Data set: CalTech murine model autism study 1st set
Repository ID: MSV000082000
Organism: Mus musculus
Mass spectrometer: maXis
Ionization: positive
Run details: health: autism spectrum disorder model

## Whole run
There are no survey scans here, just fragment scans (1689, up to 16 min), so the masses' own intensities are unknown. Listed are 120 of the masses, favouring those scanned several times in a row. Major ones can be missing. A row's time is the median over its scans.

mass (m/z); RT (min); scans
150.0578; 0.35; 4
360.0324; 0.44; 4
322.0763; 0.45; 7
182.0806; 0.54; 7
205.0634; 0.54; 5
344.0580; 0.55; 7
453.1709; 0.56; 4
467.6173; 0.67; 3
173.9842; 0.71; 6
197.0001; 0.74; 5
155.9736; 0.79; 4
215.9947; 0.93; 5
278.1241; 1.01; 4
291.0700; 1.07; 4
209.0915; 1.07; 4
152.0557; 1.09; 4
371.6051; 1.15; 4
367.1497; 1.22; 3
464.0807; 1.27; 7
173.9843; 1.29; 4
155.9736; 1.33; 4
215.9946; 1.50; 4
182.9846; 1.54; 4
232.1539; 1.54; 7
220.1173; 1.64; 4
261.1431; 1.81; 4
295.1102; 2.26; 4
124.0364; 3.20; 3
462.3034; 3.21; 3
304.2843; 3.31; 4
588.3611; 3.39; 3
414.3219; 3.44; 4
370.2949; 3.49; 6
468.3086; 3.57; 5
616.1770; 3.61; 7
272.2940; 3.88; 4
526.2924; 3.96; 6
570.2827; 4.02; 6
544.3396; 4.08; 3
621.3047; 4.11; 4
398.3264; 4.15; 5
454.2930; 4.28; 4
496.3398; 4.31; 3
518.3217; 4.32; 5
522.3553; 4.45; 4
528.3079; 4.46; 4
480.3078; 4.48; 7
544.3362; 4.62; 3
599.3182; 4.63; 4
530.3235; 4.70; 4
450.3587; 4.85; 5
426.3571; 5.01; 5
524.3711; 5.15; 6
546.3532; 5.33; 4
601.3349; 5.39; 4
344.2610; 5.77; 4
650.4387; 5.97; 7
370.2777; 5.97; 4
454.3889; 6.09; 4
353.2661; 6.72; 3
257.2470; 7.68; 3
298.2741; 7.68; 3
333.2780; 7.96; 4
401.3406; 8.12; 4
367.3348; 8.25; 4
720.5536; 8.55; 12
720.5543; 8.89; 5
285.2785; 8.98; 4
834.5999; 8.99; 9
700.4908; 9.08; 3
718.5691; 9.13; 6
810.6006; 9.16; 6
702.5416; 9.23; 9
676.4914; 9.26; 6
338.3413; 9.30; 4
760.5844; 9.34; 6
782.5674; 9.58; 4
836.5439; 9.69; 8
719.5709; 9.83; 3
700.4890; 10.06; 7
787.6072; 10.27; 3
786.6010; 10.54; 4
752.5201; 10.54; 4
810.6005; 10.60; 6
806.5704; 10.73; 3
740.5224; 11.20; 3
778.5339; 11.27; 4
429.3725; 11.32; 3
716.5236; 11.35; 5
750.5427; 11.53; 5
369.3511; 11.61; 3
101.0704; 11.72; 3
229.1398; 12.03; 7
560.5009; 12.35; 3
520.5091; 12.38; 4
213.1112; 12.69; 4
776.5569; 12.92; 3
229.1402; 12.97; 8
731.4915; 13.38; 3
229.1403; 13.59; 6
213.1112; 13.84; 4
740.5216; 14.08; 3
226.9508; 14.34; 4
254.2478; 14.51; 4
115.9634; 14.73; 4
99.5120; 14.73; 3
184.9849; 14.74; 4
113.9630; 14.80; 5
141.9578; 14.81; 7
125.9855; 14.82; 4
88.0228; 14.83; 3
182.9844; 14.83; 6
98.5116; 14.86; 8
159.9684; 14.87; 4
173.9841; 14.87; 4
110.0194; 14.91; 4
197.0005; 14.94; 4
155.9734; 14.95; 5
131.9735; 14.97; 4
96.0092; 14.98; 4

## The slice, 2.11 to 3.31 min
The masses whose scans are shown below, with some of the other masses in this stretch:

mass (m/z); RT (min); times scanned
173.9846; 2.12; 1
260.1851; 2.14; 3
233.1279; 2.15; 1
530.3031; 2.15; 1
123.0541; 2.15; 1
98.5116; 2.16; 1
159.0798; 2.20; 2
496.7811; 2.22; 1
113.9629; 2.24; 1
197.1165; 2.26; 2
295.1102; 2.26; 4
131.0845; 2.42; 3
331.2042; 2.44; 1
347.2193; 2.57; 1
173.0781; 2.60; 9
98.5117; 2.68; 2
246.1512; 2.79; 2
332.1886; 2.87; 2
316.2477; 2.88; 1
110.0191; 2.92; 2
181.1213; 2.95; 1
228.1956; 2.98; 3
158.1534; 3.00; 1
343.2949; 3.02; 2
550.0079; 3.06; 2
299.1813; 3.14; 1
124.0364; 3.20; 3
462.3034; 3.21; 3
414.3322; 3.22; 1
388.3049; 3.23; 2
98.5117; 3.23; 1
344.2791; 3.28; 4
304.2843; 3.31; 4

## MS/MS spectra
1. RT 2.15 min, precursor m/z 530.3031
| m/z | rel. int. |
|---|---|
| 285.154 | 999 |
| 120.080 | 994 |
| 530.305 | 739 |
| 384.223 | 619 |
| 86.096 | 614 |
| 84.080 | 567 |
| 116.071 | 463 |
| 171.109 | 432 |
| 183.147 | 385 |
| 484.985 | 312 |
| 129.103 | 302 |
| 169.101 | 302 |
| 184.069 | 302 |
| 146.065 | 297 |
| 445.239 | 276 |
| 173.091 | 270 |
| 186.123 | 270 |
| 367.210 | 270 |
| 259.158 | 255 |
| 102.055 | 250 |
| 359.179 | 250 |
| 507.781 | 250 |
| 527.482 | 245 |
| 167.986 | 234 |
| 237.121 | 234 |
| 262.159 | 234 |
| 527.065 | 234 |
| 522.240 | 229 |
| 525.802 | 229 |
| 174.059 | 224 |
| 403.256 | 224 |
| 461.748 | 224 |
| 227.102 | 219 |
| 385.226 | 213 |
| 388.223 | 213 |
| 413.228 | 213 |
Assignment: Low-mass fragments fit 169.101 C13H13+, 102.055 C4H8NO2+, 86.096 C5H12N+, 84.080 C5H10N+. Often a marker: 86.096 (leucine or isoleucine immonium), 84.080 (lysine or pipecolate immonium); isomers are possible. Formula: undetermined. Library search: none.

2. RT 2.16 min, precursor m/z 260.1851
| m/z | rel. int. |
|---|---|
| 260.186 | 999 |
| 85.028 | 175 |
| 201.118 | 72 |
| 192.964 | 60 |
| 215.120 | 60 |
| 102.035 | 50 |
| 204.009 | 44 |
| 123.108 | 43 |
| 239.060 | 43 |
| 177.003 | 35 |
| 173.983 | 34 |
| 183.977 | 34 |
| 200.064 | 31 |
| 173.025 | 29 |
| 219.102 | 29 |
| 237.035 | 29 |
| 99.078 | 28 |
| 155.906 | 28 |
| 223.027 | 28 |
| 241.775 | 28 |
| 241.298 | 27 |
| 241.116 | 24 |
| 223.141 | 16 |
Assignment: Tentative composition C13H26NO4+.

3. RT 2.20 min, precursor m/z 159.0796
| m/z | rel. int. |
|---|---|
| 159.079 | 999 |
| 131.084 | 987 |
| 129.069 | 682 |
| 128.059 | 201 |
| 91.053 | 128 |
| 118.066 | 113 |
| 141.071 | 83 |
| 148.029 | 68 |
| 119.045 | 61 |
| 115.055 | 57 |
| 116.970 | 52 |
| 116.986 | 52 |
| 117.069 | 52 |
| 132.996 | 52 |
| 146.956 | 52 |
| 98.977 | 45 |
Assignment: The ion is C11H11O+. A better scan would help confirm this.

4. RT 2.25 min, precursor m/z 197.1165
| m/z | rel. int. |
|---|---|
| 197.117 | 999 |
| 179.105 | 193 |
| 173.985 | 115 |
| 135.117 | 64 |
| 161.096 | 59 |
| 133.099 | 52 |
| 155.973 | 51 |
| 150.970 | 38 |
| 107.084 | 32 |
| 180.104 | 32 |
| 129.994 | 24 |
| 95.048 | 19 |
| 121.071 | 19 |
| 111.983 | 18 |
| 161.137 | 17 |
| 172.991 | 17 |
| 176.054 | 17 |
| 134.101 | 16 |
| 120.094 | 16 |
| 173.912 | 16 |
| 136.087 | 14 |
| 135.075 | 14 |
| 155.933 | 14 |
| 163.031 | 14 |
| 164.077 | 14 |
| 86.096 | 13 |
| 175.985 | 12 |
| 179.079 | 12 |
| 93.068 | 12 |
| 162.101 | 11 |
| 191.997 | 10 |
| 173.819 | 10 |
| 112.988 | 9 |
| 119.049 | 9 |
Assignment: The ion is C11H17O3+. A better scan would help confirm this.

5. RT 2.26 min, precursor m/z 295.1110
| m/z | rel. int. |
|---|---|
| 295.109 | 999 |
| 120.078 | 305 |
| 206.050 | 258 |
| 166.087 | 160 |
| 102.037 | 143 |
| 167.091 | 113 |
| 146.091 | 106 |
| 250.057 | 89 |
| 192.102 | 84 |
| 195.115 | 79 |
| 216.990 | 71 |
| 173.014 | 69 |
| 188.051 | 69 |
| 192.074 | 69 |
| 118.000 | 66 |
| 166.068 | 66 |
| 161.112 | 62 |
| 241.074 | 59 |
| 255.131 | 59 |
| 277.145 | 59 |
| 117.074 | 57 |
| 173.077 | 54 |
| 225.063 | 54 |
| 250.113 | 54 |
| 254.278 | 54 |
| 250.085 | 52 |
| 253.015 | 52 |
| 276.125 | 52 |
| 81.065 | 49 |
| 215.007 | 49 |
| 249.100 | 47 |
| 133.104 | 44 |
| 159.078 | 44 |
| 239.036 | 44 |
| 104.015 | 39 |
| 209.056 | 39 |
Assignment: The ion is C14H19N2O3S+. A better scan would help confirm this.

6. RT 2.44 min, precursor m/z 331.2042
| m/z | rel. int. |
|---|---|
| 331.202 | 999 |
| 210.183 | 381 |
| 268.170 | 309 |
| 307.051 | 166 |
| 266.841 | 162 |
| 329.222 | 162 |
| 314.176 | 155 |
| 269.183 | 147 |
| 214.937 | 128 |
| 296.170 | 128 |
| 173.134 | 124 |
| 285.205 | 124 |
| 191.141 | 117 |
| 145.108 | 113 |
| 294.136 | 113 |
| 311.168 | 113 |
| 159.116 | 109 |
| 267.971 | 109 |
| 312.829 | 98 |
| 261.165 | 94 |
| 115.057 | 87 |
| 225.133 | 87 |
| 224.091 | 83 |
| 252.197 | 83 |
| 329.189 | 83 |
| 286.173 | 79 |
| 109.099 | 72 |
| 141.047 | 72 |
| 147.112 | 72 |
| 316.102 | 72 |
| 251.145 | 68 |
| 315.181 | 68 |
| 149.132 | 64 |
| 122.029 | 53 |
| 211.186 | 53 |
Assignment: Low-mass fragments fit 159.116 C12H15+, 149.132 C11H17+. Formula: undetermined. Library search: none.

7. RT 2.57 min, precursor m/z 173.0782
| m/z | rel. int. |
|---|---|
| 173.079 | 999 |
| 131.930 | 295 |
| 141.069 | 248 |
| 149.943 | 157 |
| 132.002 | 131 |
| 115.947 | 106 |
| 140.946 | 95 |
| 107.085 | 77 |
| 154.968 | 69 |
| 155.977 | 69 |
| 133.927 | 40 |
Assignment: Formula: undetermined. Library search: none.

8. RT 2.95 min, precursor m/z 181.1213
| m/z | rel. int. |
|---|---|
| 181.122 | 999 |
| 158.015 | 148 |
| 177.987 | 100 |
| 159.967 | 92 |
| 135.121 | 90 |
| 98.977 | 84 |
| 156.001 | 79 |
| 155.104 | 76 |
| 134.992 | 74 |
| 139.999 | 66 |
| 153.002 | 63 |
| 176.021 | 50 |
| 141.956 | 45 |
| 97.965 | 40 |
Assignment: The ion is C11H17O2+. A better scan would help confirm this.

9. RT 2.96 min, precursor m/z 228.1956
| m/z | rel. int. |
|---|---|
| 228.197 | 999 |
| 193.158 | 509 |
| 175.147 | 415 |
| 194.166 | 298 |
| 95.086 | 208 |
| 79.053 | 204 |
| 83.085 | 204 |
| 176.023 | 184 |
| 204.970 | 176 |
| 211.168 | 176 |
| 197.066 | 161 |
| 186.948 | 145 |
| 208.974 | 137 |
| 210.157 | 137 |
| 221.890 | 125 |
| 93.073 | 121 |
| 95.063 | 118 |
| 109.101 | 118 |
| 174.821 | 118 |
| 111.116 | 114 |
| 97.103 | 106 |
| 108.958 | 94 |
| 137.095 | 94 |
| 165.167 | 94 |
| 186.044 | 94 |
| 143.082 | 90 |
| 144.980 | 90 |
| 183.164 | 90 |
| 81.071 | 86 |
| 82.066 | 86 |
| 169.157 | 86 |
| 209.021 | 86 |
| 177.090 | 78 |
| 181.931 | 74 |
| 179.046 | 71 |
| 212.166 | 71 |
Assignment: Neutral losses: NH3 to 211.168, H2O + NH3 to 193.158. Low-mass fragments fit 109.101 C8H13+, 95.086 C7H11+, 83.085 C6H11+. Tentative formulas, best first: C13H26NO2+, score 0.46. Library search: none.

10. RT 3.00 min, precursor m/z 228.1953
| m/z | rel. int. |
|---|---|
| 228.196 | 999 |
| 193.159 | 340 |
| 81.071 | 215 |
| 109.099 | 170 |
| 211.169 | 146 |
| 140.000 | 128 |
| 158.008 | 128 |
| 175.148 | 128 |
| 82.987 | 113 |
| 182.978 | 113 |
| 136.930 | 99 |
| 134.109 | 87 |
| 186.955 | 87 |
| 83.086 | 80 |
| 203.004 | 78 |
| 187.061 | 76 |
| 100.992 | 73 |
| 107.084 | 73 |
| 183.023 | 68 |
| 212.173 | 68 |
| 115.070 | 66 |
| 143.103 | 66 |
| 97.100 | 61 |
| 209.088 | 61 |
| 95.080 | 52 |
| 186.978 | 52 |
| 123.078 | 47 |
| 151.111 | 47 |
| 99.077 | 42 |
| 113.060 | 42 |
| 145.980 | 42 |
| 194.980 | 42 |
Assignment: The ion is C13H26NO2+.

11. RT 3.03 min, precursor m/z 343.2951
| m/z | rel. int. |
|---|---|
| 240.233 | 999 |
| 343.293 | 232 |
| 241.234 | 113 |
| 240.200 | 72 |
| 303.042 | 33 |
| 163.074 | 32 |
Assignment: Tentative composition C19H39N2O3+.

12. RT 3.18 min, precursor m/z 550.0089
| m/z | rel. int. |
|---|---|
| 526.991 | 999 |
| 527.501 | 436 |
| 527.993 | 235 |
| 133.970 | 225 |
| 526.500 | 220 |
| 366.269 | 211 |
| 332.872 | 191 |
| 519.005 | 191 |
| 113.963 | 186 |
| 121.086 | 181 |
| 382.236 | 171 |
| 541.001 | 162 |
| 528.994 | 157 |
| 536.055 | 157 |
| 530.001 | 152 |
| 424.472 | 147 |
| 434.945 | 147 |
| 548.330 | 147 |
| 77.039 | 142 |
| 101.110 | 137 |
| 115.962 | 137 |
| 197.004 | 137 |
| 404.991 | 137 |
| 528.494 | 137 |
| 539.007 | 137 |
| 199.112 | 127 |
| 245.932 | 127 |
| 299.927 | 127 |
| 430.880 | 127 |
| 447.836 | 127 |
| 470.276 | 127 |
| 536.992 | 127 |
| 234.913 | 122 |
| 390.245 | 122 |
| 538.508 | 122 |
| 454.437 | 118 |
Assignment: Neutral losses: HF to 530.001. Low-mass fragments fit 121.086 C5H13O3+. Formula: undetermined. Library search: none.

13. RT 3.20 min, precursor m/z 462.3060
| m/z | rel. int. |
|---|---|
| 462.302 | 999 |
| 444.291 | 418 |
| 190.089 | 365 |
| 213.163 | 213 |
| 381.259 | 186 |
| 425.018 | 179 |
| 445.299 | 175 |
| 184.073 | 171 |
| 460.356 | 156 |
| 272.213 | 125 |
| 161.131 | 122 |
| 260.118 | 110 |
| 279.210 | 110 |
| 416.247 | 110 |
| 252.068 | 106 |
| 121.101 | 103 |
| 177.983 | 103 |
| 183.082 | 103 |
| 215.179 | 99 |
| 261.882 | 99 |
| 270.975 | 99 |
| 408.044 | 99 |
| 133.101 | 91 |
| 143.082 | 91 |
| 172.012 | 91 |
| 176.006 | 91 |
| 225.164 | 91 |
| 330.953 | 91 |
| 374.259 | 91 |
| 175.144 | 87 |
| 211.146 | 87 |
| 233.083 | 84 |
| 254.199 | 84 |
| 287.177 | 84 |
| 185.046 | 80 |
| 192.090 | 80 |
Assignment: Low-mass fragments fit 133.101 C10H13+, 121.101 C9H13+. Formula: undetermined. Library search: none.

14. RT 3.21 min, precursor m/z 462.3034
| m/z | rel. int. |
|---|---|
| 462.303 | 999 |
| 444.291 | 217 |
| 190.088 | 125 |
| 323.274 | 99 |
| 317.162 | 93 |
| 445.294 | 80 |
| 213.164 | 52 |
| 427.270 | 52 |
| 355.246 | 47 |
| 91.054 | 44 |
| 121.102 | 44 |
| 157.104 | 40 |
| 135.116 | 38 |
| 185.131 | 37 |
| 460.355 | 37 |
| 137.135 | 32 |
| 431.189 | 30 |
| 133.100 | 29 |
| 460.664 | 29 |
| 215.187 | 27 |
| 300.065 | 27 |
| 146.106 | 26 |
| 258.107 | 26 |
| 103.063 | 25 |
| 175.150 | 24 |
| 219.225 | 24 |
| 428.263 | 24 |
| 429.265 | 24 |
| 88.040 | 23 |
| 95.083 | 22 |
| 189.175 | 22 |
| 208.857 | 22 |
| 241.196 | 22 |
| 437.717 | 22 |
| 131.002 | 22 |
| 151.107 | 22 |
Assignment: Tentative composition C27H44NO3S+.

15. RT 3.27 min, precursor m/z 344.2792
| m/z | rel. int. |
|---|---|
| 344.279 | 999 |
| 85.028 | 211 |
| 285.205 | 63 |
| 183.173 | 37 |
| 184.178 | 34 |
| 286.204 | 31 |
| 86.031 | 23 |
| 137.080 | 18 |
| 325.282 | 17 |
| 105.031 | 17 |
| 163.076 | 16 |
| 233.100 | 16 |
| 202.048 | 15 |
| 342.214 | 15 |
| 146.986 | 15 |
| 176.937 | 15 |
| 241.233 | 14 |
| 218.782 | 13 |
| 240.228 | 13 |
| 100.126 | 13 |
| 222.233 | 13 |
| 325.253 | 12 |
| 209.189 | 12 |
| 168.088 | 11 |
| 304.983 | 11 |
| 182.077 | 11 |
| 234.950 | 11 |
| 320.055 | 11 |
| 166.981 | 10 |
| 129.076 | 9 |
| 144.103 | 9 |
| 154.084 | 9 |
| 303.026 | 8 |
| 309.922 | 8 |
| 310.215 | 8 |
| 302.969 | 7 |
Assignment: The ion is C19H38NO4+. Estimated probability 1.00.
Peaks:
  344.279 C19H38NO4+ (precursor)
  285.205 C16H29O4+
  209.189 C14H25O+
  183.173 C12H23O+
  137.080 C5H13O4+
  85.028 C4H5O2+

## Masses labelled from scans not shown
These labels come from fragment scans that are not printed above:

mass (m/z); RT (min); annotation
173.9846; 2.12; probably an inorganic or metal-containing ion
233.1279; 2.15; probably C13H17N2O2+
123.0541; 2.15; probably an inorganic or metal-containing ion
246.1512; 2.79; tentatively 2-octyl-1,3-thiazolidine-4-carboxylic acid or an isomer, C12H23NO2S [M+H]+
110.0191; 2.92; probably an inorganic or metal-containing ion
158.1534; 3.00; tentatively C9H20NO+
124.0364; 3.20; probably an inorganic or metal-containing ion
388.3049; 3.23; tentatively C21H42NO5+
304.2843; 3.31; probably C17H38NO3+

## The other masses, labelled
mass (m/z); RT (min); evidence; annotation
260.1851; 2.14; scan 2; tentatively C13H26NO4+
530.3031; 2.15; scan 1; not assigned
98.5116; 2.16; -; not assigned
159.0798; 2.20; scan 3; probably C11H11O+
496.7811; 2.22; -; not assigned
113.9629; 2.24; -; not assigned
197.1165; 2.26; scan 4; probably C11H17O3+
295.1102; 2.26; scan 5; probably C14H19N2O3S+
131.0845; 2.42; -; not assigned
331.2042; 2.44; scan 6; not assigned
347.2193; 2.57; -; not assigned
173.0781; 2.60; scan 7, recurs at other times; not assigned (perhaps background, or a peak's tail)
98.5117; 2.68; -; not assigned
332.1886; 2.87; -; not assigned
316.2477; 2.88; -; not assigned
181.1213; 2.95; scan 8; probably C11H17O2+
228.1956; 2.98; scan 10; probably C13H26NO2+
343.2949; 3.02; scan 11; tentatively C19H39N2O3+
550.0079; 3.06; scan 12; not assigned
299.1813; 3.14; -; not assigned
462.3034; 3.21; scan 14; tentatively C27H44NO3S+
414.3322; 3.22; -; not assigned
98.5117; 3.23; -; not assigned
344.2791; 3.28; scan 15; C19H38NO4+